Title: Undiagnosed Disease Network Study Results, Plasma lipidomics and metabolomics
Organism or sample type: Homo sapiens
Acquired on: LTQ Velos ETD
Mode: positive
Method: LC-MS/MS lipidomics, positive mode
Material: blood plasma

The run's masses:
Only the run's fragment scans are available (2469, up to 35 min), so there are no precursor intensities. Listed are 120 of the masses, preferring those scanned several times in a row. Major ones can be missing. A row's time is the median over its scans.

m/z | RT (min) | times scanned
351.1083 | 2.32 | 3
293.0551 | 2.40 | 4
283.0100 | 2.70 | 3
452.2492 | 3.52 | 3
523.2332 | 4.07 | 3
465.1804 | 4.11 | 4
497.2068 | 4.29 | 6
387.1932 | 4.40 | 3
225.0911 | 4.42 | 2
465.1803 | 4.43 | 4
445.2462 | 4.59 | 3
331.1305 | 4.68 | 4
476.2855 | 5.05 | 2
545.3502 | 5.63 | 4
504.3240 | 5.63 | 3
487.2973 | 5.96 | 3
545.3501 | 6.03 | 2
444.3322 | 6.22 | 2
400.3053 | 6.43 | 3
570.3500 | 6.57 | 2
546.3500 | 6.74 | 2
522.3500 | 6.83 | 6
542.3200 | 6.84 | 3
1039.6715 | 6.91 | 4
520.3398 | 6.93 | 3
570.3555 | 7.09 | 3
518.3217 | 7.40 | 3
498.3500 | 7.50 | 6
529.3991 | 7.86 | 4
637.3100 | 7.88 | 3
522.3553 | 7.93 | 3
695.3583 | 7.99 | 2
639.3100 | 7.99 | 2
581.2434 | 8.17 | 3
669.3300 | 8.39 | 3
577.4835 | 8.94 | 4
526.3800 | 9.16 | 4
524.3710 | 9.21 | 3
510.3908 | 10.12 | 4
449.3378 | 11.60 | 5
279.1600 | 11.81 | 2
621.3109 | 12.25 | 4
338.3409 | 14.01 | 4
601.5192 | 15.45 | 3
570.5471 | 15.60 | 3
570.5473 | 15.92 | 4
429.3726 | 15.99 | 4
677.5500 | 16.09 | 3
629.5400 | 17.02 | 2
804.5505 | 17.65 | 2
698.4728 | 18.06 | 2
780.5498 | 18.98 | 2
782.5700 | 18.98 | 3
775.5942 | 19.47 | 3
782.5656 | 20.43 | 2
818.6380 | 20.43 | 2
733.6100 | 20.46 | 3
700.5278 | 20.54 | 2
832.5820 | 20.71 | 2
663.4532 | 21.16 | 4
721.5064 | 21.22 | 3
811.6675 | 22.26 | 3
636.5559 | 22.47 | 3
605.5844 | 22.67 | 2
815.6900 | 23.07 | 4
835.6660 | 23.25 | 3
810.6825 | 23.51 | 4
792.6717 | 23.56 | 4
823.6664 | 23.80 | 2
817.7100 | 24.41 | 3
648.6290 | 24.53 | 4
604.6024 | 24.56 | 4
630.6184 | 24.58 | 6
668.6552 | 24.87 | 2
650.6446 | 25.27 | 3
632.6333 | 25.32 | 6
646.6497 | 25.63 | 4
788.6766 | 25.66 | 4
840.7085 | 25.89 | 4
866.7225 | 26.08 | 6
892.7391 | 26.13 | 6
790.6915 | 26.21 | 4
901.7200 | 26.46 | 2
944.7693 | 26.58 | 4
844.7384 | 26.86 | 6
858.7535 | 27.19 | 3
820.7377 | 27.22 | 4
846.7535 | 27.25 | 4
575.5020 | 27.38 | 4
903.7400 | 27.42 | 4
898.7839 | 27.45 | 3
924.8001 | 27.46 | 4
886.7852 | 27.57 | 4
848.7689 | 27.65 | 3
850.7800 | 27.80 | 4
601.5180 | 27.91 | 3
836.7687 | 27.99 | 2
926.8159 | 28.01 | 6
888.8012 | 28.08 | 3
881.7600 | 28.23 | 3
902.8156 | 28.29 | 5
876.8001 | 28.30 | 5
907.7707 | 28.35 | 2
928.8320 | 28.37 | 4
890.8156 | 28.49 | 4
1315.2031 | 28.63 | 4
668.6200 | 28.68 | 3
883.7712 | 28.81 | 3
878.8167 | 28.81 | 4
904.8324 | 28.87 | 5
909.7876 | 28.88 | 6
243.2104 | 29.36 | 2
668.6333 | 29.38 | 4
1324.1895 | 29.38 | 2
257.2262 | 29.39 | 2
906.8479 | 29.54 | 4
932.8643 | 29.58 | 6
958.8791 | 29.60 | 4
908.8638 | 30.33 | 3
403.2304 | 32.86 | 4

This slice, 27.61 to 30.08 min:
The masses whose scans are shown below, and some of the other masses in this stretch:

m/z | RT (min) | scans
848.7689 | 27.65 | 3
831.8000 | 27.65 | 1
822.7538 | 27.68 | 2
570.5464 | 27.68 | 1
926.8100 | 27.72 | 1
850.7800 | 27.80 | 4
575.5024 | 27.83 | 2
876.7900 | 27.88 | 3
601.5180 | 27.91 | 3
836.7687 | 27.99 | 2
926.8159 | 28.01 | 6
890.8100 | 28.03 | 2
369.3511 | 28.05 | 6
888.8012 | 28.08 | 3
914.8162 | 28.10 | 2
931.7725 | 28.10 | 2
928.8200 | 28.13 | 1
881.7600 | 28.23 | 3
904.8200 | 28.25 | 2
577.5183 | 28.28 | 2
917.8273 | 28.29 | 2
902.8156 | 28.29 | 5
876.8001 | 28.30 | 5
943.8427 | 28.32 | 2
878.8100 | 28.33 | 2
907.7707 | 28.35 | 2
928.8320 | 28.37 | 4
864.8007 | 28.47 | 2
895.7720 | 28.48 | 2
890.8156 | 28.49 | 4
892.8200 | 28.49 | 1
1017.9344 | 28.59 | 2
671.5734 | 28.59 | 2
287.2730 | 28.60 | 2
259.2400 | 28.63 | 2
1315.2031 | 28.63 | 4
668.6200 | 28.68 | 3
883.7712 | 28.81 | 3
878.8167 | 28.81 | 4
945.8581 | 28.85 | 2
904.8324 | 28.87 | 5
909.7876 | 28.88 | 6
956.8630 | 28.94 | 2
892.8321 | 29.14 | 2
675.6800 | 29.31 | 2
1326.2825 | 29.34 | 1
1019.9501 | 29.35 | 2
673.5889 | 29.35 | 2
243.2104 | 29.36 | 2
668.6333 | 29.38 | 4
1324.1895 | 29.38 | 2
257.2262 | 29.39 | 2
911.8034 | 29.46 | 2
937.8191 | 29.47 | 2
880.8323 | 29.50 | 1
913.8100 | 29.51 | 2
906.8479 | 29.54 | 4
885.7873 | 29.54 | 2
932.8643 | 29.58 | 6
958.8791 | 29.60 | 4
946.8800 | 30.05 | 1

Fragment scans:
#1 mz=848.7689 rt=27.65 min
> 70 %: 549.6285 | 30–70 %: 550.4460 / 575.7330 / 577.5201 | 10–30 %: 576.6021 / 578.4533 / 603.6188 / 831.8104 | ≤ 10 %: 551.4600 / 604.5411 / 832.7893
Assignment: Ion formula probably C53H102NO6+.

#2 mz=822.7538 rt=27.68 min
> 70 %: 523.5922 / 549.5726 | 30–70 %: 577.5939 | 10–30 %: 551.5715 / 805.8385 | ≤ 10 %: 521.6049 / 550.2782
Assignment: Ion formula probably C51H100NO6+.

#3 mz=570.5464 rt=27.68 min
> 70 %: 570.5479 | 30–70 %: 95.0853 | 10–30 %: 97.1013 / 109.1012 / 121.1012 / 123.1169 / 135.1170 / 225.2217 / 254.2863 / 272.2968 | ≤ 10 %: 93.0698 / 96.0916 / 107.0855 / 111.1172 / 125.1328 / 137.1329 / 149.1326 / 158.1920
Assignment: Ion formula probably C35H72NO4+. A better scan would help confirm this. Estimated probability 0.51.
Fragment ions:
- 570.5479 = C35H72NO4+ precursor
- 225.2217 = C15H29O+
- 149.1326 = C11H17+
- 137.1329 = C10H17+
- 135.1170 = C10H15+
- 125.1328 = C9H17+
- 123.1169 = C9H15+
- 121.1012 = C9H13+
- 111.1172 = C8H15+
- 109.1012 = C8H13+
- 107.0855 = C8H11+
- 97.1013 = C7H13+
- 95.0853 = C7H11+
- 93.0698 = C7H9+

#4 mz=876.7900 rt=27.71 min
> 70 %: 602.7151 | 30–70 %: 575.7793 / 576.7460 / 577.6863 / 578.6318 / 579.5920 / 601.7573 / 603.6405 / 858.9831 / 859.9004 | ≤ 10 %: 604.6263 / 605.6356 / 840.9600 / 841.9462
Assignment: Ion formula probably C55H104NO6+. What was isolated is the M+2 isotope of that ion.

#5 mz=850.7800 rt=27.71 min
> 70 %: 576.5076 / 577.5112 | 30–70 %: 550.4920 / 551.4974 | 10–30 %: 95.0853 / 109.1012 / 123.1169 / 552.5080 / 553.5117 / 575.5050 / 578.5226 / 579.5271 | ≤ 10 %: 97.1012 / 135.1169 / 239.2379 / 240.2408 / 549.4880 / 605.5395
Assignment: Ion formula probably C53H102NO6+. What was isolated is the M+2 isotope of that ion.

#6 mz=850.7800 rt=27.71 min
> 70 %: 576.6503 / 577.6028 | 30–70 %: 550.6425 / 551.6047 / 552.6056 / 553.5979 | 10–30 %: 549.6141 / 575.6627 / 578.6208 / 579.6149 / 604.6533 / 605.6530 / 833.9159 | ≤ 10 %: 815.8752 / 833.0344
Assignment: Ion formula probably C53H102NO6+. What was isolated is the M+2 isotope of that ion.

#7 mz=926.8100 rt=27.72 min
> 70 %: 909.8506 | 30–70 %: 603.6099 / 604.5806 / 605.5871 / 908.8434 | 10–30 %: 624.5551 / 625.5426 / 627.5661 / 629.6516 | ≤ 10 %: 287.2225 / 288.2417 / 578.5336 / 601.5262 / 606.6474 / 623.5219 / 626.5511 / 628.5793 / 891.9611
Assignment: The ion is C59H106NO6+. What was isolated is the M+2 isotope of that ion. Estimated probability 0.94.

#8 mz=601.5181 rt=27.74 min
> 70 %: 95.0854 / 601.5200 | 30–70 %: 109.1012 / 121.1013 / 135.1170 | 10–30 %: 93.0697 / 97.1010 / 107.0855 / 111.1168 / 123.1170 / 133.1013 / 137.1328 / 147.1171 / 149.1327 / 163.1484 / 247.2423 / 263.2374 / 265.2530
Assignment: Ion formula probably C39H69O4+. Estimated probability 0.85.
Fragment ions:
- 601.5200 = C39H69O4+ precursor
- 265.2530 = C18H33O+
- 263.2374 = C18H31O+
- 247.2423 = C18H31+
- 163.1484 = C12H19+
- 149.1327 = C11H17+
- 147.1171 = C11H15+
- 137.1328 = C10H17+
- 135.1170 = C10H15+
- 133.1013 = C10H13+
- 123.1170 = C9H15+
- 121.1013 = C9H13+
- 111.1168 = C8H15+
- 109.1012 = C8H13+
- 107.0855 = C8H11+
- 97.1010 = C7H13+
- 95.0854 = C7H11+
- 93.0697 = C7H9+

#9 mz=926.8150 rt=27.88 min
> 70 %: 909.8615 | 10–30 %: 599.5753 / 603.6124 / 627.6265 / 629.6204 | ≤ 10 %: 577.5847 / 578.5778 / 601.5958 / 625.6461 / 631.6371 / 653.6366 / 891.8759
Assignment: Ion formula probably C59H108NO6+. A better scan would help confirm this. Some main peaks are unassigned, so the spectrum may be mixed.

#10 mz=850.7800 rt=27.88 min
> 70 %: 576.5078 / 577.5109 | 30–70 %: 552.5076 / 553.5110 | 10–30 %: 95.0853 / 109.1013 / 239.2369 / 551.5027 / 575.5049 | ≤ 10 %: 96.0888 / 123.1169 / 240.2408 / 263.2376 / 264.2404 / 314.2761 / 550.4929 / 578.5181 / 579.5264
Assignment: Ion formula probably C53H102NO6+. What was isolated is the M+2 isotope of that ion.

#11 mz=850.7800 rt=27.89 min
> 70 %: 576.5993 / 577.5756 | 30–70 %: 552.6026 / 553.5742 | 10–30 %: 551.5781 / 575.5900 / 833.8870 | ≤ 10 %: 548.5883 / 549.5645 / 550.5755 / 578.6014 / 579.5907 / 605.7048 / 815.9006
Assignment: Ion formula probably C53H102NO6+. What was isolated is the M+2 isotope of that ion.

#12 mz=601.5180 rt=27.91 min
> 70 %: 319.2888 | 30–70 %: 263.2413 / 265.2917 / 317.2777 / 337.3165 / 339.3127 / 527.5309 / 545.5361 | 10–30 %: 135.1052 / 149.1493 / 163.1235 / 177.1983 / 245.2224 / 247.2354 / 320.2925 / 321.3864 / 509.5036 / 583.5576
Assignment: Ion formula probably C39H69O4+.

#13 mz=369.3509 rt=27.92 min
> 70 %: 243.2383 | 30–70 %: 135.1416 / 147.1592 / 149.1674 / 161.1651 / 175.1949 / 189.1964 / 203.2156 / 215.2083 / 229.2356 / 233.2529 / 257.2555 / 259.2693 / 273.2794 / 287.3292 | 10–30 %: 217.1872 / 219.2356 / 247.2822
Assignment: The ion is C27H45+. A better scan would help confirm this. Some main peaks are unassigned, so the spectrum may be mixed.

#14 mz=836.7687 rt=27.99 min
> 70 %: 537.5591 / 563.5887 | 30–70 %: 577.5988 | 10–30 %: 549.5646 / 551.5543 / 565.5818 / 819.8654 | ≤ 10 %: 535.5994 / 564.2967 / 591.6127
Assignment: Ion formula probably C52H102NO6+. A better scan would help confirm this.

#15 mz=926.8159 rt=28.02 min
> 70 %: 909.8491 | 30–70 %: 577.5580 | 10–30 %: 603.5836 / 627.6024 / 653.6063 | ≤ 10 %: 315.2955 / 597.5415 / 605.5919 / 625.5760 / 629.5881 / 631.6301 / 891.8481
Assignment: Ion formula probably C59H108NO6+. Some main peaks are unassigned, so the spectrum may be mixed.

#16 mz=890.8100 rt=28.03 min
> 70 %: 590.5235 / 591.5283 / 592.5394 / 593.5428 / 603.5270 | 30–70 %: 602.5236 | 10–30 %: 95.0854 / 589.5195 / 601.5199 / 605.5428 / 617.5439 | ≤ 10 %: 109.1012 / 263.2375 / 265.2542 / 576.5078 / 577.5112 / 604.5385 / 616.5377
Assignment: Ion formula probably C56H106NO6+. What was isolated is the M+2 isotope of that ion.

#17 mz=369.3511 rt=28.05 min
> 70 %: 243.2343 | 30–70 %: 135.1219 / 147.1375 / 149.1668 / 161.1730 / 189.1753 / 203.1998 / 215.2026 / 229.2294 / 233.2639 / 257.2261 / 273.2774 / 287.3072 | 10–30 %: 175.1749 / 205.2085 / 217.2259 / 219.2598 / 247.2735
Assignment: Ion formula probably C27H45+. A better scan would help confirm this. Some main peaks are unassigned, so the spectrum may be mixed.

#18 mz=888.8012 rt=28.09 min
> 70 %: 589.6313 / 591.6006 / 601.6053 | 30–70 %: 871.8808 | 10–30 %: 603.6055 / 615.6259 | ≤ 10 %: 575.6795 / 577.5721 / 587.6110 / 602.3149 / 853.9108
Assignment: Ion formula probably C56H106NO6+.

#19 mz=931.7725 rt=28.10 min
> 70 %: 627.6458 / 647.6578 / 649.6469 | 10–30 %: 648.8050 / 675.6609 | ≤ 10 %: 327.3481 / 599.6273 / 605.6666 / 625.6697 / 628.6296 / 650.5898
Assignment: The ion is C59H104NaO6+. A better scan would help confirm this.

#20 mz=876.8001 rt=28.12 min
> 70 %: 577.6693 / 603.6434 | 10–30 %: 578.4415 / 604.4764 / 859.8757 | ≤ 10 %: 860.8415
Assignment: The ion is C55H106NO6+. A better scan would help confirm this.

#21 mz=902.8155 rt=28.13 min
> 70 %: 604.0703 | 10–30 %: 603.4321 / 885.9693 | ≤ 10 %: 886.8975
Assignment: The ion is C57H108NO6+. Some main peaks are unassigned, so the spectrum may be mixed.

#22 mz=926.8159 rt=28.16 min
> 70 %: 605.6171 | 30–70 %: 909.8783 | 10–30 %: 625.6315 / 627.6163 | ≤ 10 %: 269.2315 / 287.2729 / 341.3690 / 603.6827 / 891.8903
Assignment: Ion formula probably C59H108NO6+. A better scan would help confirm this.

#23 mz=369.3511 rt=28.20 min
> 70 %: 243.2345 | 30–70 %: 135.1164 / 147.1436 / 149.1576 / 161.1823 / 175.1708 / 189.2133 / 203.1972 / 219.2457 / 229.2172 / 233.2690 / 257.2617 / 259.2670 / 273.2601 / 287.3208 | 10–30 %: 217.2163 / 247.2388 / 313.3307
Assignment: The ion is C27H45+. A better scan would help confirm this. Some main peaks are unassigned, so the spectrum may be mixed.

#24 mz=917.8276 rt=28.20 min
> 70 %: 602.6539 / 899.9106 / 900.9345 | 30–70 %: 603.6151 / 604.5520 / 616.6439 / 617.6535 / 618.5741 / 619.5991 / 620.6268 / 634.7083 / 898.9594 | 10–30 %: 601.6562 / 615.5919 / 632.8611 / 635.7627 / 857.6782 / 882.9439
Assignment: Ion formula probably C57H109N2O6+. A better scan would help confirm this.

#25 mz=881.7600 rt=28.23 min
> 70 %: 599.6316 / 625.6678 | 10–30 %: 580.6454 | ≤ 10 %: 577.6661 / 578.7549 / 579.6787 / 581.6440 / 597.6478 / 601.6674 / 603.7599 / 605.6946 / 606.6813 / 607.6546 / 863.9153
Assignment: The ion is C55H102NaO6+. A better scan would help confirm this.

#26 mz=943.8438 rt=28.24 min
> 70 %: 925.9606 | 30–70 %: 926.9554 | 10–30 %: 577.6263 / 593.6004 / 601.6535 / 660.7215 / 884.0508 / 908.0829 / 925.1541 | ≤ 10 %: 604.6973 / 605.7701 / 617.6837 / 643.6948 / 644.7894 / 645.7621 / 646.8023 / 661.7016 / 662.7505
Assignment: Ion formula probably C59H111N2O6+. This ion alone may not settle the call.

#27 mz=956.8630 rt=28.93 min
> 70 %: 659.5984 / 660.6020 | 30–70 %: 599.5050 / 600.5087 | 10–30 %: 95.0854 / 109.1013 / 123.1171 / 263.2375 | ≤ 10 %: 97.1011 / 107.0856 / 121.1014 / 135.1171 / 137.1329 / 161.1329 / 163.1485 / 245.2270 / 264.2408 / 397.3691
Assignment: Lipid: TG 58:4 (C61H110O6, [M+NH4]+).
Fragment ions:
- 659.5984 = C43H79O4+
- 599.5050 = C39H67O4+
- 397.3691 = C25H49O3+
- 263.2375 = C18H31O+
- 245.2270 = C18H29+
- 163.1485 = C12H19+
- 161.1329 = C12H17+
- 137.1329 = C10H17+
- 135.1171 = C10H15+
- 123.1171 = C9H15+
- 121.1014 = C9H13+
- 109.1013 = C8H13+
- 107.0856 = C8H11+
- 97.1011 = C7H13+
- 95.0854 = C7H11+

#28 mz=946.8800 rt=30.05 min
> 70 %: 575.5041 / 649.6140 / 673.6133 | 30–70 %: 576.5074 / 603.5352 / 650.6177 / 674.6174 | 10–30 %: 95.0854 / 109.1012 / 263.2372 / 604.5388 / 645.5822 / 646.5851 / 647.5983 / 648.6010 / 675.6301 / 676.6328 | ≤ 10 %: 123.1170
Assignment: Lipid: TG 57:2 (C60H112O6, [M+NH4]+). Sum composition; the individual chains are not resolved.
Fragment ions:
- 675.6301 = C44H83O4+
- 673.6133 = C44H81O4+
- 649.6140 = C42H81O4+
- 647.5983 = C42H79O4+
- 645.5822 = C42H77O4+
- 603.5352 = C39H71O4+
- 575.5041 = C37H67O4+
- 263.2372 = C18H31O+
- 123.1170 = C9H15+
- 109.1012 = C8H13+
- 95.0854 = C7H11+

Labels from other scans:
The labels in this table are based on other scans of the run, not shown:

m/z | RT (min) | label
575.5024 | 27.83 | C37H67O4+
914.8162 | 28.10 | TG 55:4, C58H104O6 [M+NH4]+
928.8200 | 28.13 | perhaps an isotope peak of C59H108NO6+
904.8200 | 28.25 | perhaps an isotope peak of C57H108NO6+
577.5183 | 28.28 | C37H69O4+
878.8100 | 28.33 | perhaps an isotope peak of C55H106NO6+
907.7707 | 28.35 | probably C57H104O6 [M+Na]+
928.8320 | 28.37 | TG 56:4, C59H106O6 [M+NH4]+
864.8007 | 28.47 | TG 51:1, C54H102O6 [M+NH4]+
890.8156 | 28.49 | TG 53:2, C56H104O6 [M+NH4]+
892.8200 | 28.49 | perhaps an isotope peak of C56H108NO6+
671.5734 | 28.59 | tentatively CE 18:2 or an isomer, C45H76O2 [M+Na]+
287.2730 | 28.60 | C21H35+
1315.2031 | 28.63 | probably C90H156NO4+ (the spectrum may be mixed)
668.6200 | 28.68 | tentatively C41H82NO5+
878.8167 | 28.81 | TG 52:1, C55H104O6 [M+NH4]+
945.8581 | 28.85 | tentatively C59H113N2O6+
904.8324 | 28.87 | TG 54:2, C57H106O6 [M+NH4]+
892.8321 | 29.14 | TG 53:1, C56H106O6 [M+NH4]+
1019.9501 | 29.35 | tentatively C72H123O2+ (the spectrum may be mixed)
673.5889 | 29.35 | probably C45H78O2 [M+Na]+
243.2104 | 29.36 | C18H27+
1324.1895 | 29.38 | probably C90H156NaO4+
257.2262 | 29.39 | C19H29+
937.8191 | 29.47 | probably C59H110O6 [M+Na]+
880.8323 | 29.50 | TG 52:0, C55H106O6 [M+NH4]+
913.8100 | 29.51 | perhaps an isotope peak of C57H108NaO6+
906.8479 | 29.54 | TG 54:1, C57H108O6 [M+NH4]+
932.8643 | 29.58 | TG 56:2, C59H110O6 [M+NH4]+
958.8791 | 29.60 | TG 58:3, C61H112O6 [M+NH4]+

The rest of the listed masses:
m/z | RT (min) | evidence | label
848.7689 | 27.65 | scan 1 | tentatively C53H102NO6+
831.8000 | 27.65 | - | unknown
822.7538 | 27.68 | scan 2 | tentatively C51H100NO6+
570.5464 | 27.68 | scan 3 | tentatively C35H72NO4+
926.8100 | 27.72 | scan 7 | perhaps an isotope peak of C59H106NO6+
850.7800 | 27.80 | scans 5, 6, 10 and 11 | perhaps an isotope peak of C53H102NO6+
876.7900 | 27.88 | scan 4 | perhaps an isotope peak of C55H104NO6+
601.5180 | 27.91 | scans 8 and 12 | tentatively C39H69O4+
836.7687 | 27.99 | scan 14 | tentatively C52H102NO6+
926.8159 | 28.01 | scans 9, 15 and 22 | tentatively C59H108NO6+ (the spectrum may be mixed)
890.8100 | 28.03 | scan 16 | perhaps an isotope peak of C56H106NO6+
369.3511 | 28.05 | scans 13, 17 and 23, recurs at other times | probably C27H45+ (the spectrum may be mixed) (perhaps background, or a peak's tail)
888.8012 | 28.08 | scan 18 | tentatively C56H106NO6+
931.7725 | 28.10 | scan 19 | probably C59H104NaO6+
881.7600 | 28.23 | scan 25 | probably C55H102NaO6+
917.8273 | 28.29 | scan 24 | tentatively C57H109N2O6+
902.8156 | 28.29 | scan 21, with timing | probably [M+NH4]+ of the molecule that gives 907.7707 (C57H104O6)
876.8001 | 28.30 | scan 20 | probably C55H106NO6+
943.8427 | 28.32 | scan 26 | tentatively C59H111N2O6+
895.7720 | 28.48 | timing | probably [M+Na]+ of the molecule that gives 890.8156 (TG 53:2)
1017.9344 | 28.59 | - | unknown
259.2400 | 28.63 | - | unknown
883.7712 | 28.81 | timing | probably [M+Na]+ of the molecule that gives 878.8167 (TG 52:1)
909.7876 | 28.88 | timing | probably [M+Na]+ of the molecule that gives 904.8324 (TG 54:2)
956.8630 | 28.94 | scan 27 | TG 58:4, C61H110O6 [M+NH4]+
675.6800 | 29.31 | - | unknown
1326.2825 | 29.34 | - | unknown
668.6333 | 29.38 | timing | probably [M+NH4]+ of the molecule that gives 673.5889 (C45H78O2)
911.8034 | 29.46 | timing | probably [M+Na]+ of the molecule that gives 906.8479 (TG 54:1)
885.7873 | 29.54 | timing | probably [M+Na]+ of the molecule that gives 880.8323 (TG 52:0)
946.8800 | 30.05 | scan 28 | TG 57:2, C60H112O6 [M+NH4]+

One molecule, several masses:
- At 28.35 min, 2 masses probably come from one molecule, C57H104O6: 907.7707 [M+Na]+ and 902.8156 [M+NH4]+.
- At 28.49 min, 2 masses probably come from one molecule, TG 53:2 (C56H104O6): 890.8156 [M+NH4]+ and 895.7720 [M+Na]+.
- At 28.81 min, 2 masses probably come from one molecule, TG 52:1 (C55H104O6): 878.8167 [M+NH4]+ and 883.7712 [M+Na]+.
- At 28.87 min, 2 masses probably come from one molecule, TG 54:2 (C57H106O6): 904.8324 [M+NH4]+ and 909.7876 [M+Na]+.
- At 29.35 min, 2 masses probably come from one molecule, C45H78O2: 673.5889 [M+Na]+ and 668.6333 [M+NH4]+.
- At 29.50 min, 2 masses probably come from one molecule, TG 52:0 (C55H106O6): 880.8323 [M+NH4]+ and 885.7873 [M+Na]+.
- At 29.54 min, 2 masses probably come from one molecule, TG 54:1 (C57H108O6): 906.8479 [M+NH4]+ and 911.8034 [M+Na]+.